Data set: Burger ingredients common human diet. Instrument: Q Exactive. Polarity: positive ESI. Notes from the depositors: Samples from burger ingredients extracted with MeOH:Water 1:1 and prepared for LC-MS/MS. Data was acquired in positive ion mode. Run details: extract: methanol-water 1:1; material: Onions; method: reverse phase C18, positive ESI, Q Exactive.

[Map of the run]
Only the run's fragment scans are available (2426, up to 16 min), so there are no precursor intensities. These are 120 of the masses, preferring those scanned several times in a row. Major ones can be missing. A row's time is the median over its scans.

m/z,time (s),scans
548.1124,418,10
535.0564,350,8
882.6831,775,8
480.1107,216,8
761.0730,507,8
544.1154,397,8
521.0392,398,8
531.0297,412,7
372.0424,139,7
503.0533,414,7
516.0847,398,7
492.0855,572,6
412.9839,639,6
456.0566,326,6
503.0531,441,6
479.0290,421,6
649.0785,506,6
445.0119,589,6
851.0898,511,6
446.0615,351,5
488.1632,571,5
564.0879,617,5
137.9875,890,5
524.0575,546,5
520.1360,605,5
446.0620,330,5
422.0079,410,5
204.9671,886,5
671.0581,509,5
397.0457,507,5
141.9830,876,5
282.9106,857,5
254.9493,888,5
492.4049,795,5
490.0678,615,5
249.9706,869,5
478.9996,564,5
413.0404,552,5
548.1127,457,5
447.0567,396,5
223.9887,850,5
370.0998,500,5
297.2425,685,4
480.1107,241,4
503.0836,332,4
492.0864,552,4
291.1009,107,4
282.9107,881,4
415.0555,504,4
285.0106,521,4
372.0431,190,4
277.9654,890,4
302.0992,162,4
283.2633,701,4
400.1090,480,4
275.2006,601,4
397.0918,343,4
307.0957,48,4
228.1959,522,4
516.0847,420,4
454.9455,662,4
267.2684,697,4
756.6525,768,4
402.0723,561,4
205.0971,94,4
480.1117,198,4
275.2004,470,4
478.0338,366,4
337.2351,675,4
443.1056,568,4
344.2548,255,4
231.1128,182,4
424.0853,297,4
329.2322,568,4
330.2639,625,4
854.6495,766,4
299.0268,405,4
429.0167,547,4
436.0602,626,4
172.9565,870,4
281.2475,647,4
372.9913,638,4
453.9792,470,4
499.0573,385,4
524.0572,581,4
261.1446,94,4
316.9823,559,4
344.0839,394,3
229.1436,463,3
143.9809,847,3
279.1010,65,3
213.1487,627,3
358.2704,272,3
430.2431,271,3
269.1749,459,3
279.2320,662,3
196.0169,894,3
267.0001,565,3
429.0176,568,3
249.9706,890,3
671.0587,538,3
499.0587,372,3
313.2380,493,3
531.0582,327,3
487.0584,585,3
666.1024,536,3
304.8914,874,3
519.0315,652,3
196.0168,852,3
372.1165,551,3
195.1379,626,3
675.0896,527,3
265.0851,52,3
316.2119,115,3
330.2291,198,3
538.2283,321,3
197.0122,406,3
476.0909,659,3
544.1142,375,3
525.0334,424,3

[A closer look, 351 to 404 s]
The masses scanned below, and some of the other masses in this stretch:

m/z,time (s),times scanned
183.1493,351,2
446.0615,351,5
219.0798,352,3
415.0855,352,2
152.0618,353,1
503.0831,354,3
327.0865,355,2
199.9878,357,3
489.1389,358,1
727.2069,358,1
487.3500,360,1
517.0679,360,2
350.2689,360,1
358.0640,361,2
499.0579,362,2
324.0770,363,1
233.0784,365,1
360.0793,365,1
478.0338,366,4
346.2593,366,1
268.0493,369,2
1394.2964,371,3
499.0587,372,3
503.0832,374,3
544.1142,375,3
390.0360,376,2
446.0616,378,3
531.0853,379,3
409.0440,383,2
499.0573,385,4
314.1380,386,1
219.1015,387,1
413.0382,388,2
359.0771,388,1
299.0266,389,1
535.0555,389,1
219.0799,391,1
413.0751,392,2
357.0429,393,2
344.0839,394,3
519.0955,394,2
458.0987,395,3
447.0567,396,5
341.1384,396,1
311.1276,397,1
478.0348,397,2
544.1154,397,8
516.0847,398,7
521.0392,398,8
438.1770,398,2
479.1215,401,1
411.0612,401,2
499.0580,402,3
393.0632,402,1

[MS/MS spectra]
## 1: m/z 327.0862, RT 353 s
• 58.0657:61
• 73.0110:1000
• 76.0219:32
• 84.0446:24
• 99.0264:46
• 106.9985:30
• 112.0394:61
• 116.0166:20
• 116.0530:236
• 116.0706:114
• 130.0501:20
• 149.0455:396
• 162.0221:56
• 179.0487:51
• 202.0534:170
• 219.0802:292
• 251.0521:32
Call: Ion C11H23N2O3S3+, likely [M+H]+ of C11H22N2O3S3; structure open. Estimated probability 0.75.
Candidates for C11H22N2O3S3 [M+H]+, with the chance of each: CCCSSC(CC)SCC(N)C(=O)NCC(=O)O (in silico) 16%; something else 84%
Assigned peaks: m/z 58.0657 C3H8N+; m/z 73.0110 C3H5S+; m/z 99.0264 C5H7S+; m/z 112.0394 C5H6NO2+; m/z 116.0530 C5H10NS+; m/z 116.0706 C5H10NO2+; m/z 149.0455 C6H13S2+; m/z 162.0221 C5H8NO3S+; m/z 179.0487 C5H11N2O3S+; m/z 202.0534 C8H12NO3S+; m/z 219.0802 C8H15N2O3S+

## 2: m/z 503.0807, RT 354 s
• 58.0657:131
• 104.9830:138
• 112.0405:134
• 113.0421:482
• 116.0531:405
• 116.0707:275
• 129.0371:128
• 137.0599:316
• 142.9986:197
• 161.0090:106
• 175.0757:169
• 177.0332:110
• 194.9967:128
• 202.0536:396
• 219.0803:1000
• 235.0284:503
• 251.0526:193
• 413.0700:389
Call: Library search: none. Formula: undetermined. Small ions: 116.0707 C5H10NO2+, 58.0657 C3H8N+.

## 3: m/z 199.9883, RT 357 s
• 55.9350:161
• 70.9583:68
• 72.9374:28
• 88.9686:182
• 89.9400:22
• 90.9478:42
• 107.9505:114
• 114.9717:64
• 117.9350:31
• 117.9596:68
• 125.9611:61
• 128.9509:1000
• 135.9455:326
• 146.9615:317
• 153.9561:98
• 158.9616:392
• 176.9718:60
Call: Reads as inorganic or metal-containing ion. Estimated probability 0.80.

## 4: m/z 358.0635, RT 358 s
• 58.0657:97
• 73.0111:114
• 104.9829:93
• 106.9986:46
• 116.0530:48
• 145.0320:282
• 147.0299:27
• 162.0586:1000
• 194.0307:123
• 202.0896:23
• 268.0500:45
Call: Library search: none. Formula: undetermined. Small ions: 58.0657 C3H8N+.

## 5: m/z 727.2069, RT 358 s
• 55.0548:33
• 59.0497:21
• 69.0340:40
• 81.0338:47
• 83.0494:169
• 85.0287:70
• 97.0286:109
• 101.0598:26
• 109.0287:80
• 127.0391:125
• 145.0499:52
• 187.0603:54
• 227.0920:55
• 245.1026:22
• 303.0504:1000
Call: Composition C32H39O19+; not identified further. Estimated probability 0.92. Likely class: Flavonoids.
Assigned peaks: m/z 69.0340 C4H5O+; m/z 81.0338 C5H5O+; m/z 83.0494 C5H7O+; m/z 85.0287 C4H5O2+; m/z 97.0286 C5H5O2+; m/z 109.0287 C6H5O2+; m/z 127.0391 C6H7O3+; m/z 145.0499 C6H9O4+; m/z 187.0603 C8H11O5+; m/z 227.0920 C11H15O5+; m/z 303.0504 C15H11O7+

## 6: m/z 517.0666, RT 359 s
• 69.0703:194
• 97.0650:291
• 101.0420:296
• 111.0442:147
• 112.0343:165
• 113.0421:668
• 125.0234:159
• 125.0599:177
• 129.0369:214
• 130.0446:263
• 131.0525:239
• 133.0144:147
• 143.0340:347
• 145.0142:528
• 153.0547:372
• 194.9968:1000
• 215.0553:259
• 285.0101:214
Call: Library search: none. Formula: undetermined. Small ions: 153.0547 C8H9O3+, 125.0599 C7H9O2+, 125.0234 C6H5O3+, 111.0442 C6H7O2+, 97.0650 C6H9O+, 69.0703 C5H9+.

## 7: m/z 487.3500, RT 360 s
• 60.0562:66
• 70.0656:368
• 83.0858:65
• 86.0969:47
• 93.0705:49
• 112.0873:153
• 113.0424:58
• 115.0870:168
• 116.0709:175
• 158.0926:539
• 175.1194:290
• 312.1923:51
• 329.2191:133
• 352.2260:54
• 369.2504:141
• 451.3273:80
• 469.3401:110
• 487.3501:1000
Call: Ion C24H47N4O6+, likely [M+H]+ of C24H46N4O6; structure open. Estimated probability 0.97. Likely class: Carboxylic acids and derivatives.
Assigned peaks: m/z 70.0656 C4H8N+; m/z 83.0858 C6H11+; m/z 86.0969 C5H12N+; m/z 93.0705 C7H9+; m/z 112.0873 C5H10N3+; m/z 115.0870 C5H11N2O+; m/z 116.0709 C5H10NO2+; m/z 158.0926 C6H12N3O2+; m/z 175.1194 C6H15N4O2+; m/z 312.1923 C15H26N3O4+; m/z 329.2191 C15H29N4O4+; m/z 369.2504 C18H33N4O4+; m/z 451.3273 C24H43N4O4+; m/z 469.3401 C24H45N4O5+; m/z 487.3501 C24H47N4O6+ (precursor)

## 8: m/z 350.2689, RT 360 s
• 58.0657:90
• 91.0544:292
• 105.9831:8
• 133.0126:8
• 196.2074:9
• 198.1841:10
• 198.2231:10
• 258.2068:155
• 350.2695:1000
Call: Ion C21H36NO3+, likely [M]+ of C21H36NO3; structure open. Estimated probability 0.83.
Candidates for C21H36NO3 [M]+, with the chance of each: C[N+](C)(CCCCCCCCCCC(O)C(=O)O)Cc1ccccc1 (in silico) 22%; something else 78%
Assigned peaks: m/z 58.0657 C3H8N+; m/z 91.0544 C7H7+; m/z 258.2068 C14H28NO3+; m/z 350.2695 C21H36NO3+ (precursor)

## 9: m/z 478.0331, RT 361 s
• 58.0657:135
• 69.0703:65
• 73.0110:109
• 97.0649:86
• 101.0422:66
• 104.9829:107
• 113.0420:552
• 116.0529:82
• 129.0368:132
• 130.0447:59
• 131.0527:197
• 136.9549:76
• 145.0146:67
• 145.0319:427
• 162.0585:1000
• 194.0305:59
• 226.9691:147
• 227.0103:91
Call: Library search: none. Formula: undetermined. Small ions: 97.0649 C6H9O+, 69.0703 C5H9+, 58.0657 C3H8N+.

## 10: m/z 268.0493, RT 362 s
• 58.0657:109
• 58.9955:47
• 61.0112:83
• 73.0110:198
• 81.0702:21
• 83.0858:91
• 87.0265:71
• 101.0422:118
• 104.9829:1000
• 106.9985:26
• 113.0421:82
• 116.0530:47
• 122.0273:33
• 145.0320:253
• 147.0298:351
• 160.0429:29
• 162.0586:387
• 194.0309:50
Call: Ion C9H18NO2S3+, likely [M+H]+ of C9H17NO2S3; structure open. Estimated probability 0.93. Likely class: Carboxylic acids and derivatives.
Candidates for C9H17NO2S3 [M+H]+, with the chance of each: C=CCSSC(CC)SCC(N)C(=O)O (in silico) 17%; something else 83%
Assigned peaks: m/z 58.0657 C3H8N+; m/z 58.9955 C2H3S+; m/z 61.0112 C2H5S+; m/z 73.0110 C3H5S+; m/z 83.0858 C6H11+; m/z 87.0265 C4H7S+; m/z 101.0422 C5H9S+; m/z 104.9829 C3H5S2+; m/z 113.0421 C6H9S+; m/z 116.0530 C5H10NS+; m/z 145.0320 C6H9O2S+; m/z 147.0298 C6H11S2+; m/z 162.0586 C6H12NO2S+; m/z 194.0309 C6H12NO2S2+

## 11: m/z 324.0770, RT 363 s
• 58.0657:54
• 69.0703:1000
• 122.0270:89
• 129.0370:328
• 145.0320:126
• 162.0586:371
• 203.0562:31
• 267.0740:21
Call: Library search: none. Formula: undetermined. Small ions: 69.0703 C5H9+, 58.0657 C3H8N+.

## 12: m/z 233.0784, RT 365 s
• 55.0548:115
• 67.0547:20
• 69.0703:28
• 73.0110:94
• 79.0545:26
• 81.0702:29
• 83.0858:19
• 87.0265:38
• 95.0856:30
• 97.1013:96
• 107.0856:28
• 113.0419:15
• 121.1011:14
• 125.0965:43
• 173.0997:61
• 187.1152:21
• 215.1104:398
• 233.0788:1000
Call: Composition C11H14NaO4+; not identified further. Another ion of the same compound would help confirm this.

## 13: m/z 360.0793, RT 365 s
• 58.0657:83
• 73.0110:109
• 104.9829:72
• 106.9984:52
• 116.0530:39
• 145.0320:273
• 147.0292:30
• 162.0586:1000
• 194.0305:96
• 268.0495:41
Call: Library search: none. Formula: undetermined. Small ions: 58.0657 C3H8N+.

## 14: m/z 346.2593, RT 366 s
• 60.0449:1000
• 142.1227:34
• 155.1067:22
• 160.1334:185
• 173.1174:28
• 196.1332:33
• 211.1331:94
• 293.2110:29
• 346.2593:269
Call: Best ion formula, uncertain: C18H36NO5+. Another ion of the same compound would help confirm this. Estimated probability 0.51.
Assigned peaks: m/z 60.0449 C2H6NO+; m/z 160.1334 C8H18NO2+; m/z 346.2593 C18H36NO5+ (precursor)

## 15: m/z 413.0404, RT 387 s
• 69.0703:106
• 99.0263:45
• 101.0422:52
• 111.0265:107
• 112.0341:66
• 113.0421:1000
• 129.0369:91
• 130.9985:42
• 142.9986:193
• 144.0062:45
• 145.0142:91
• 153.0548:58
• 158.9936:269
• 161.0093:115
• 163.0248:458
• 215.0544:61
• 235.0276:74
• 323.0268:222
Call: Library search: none. Formula: undetermined. Small ions: 153.0548 C8H9O3+, 69.0703 C5H9+.

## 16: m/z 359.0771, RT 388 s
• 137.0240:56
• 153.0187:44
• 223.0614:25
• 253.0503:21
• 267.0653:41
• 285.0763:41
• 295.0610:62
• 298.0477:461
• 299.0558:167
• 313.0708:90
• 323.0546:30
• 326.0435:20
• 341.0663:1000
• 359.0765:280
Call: Ion C18H15O8+, likely [M+H]+ of C18H14O8; structure open. Estimated probability 0.93.
Assigned peaks: m/z 137.0240 C7H5O3+; m/z 153.0187 C7H5O4+; m/z 267.0653 C16H11O4+; m/z 285.0763 C16H13O5+; m/z 295.0610 C17H11O5+; m/z 298.0477 C16H10O6+•; m/z 299.0558 C16H11O6+; m/z 313.0708 C17H13O6+; m/z 341.0663 C18H13O7+; m/z 359.0765 C18H15O8+ (precursor)

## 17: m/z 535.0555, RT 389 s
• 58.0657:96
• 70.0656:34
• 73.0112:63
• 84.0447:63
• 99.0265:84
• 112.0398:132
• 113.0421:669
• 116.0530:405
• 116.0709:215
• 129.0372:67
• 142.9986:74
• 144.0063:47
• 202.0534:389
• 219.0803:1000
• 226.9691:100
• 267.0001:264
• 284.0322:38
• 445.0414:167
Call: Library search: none. Formula: undetermined. Small ions: 116.0709 C5H10NO2+, 112.0398 C5H6NO2+, 84.0447 C4H6NO+, 58.0657 C3H8N+.

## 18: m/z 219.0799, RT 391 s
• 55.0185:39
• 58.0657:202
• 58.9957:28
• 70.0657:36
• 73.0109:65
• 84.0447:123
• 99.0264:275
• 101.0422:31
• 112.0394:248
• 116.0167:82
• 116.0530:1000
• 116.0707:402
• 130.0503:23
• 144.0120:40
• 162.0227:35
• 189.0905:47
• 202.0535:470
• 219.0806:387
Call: Composition C8H15N2O3S+; not identified further. Estimated probability 1.00. Likely class: Carboxylic acids and derivatives.
Assigned peaks: m/z 58.0657 C3H8N+; m/z 73.0109 C3H5S+; m/z 84.0447 C4H6NO+; m/z 99.0264 C5H7S+; m/z 112.0394 C5H6NO2+; m/z 116.0167 C4H6NOS+; m/z 116.0530 C5H10NS+; m/z 116.0707 C5H10NO2+; m/z 144.0120 C5H6NO2S+; m/z 202.0535 C8H12NO3S+; m/z 219.0806 C8H15N2O3S+ (precursor)

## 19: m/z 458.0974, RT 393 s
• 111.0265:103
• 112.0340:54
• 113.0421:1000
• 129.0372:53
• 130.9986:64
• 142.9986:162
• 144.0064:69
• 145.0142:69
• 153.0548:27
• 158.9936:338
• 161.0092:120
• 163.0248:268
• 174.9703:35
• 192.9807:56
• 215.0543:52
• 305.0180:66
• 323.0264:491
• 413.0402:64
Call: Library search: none. Tentative formulas, best first: C19H25ClN3O4S2+, score 0.15.

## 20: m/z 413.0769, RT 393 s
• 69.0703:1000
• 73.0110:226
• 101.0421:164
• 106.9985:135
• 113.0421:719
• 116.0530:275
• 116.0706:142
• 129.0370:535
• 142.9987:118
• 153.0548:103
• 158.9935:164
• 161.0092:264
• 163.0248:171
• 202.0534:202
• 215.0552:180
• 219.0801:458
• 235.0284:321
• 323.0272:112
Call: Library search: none. Formula: undetermined. Small ions: 153.0548 C8H9O3+, 116.0706 C5H10NO2+, 69.0703 C5H9+.

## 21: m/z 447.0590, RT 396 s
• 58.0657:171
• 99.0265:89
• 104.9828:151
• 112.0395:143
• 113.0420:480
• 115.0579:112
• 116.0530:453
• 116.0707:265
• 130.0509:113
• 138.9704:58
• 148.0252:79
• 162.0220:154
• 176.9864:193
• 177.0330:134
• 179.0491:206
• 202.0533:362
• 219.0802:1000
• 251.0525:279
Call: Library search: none. Formula: undetermined. Small ions: 116.0707 C5H10NO2+, 112.0395 C5H6NO2+, 58.0657 C3H8N+.

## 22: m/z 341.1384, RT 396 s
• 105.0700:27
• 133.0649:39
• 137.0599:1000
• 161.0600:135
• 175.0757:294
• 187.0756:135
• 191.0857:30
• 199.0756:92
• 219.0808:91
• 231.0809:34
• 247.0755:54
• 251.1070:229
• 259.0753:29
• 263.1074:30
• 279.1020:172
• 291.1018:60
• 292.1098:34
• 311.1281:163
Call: Composition C20H21O5+; not identified further. Estimated probability 1.00.
Assigned peaks: m/z 137.0599 C8H9O2+; m/z 161.0600 C10H9O2+; m/z 175.0757 C11H11O2+; m/z 187.0756 C12H11O2+; m/z 199.0756 C13H11O2+; m/z 219.0808 C16H11O+; m/z 247.0755 C17H11O2+; m/z 251.1070 C17H15O2+; m/z 279.1020 C18H15O3+; m/z 291.1018 C19H15O3+; m/z 311.1281 C19H19O4+

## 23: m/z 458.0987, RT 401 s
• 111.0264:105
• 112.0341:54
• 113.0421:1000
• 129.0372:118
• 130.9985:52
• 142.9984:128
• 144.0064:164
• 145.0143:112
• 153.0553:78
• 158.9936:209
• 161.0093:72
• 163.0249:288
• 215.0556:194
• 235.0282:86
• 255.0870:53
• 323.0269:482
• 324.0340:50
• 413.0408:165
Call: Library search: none. Formula: undetermined. Losses from the precursor: C2H7N to 413.0408. Small ions: 153.0553 C8H9O3+, 142.9984 C5H3O5+.

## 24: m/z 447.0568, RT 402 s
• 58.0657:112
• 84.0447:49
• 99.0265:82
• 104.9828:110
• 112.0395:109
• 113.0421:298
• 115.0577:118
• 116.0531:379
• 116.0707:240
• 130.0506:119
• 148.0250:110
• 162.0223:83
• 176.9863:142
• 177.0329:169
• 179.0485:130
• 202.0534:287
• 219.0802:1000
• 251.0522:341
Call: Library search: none. Formula: undetermined. Small ions: 130.0506 C5H8NO3+, 116.0707 C5H10NO2+, 112.0395 C5H6NO2+, 58.0657 C3H8N+.

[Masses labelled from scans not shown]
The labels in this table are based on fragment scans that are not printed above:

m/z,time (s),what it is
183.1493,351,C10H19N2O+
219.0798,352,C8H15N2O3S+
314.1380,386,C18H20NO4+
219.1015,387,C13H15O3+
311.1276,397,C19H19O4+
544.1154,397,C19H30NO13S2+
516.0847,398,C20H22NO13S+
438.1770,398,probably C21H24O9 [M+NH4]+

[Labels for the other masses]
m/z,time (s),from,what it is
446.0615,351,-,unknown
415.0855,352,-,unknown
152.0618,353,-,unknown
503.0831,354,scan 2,unknown
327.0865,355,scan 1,probably C11H22N2O3S3 [M+H]+
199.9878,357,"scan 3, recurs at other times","probably an inorganic or metal-containing ion (perhaps background, or a peak's tail)"
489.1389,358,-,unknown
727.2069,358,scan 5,C32H39O19+
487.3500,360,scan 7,probably C24H46N4O6 [M+H]+
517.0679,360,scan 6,unknown
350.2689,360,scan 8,probably C21H36NO3 [M]+
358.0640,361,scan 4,unknown
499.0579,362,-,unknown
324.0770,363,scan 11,unknown
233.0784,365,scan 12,probably C11H14NaO4+
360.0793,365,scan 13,unknown
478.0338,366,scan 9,unknown
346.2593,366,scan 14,tentatively C18H36NO5+
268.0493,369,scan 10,probably C9H17NO2S3 [M+H]+
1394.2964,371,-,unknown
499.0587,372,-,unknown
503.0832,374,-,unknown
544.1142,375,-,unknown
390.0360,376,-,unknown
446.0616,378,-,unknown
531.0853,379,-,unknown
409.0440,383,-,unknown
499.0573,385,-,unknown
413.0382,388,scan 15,unknown
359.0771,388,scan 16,probably C18H14O8 [M+H]+
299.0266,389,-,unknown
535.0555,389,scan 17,unknown
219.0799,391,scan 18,C8H15N2O3S+
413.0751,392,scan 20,unknown
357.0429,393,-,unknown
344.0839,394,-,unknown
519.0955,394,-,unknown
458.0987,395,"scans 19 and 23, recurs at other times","unknown (perhaps background, or a peak's tail)"
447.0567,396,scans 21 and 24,unknown
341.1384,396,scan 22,C20H21O5+
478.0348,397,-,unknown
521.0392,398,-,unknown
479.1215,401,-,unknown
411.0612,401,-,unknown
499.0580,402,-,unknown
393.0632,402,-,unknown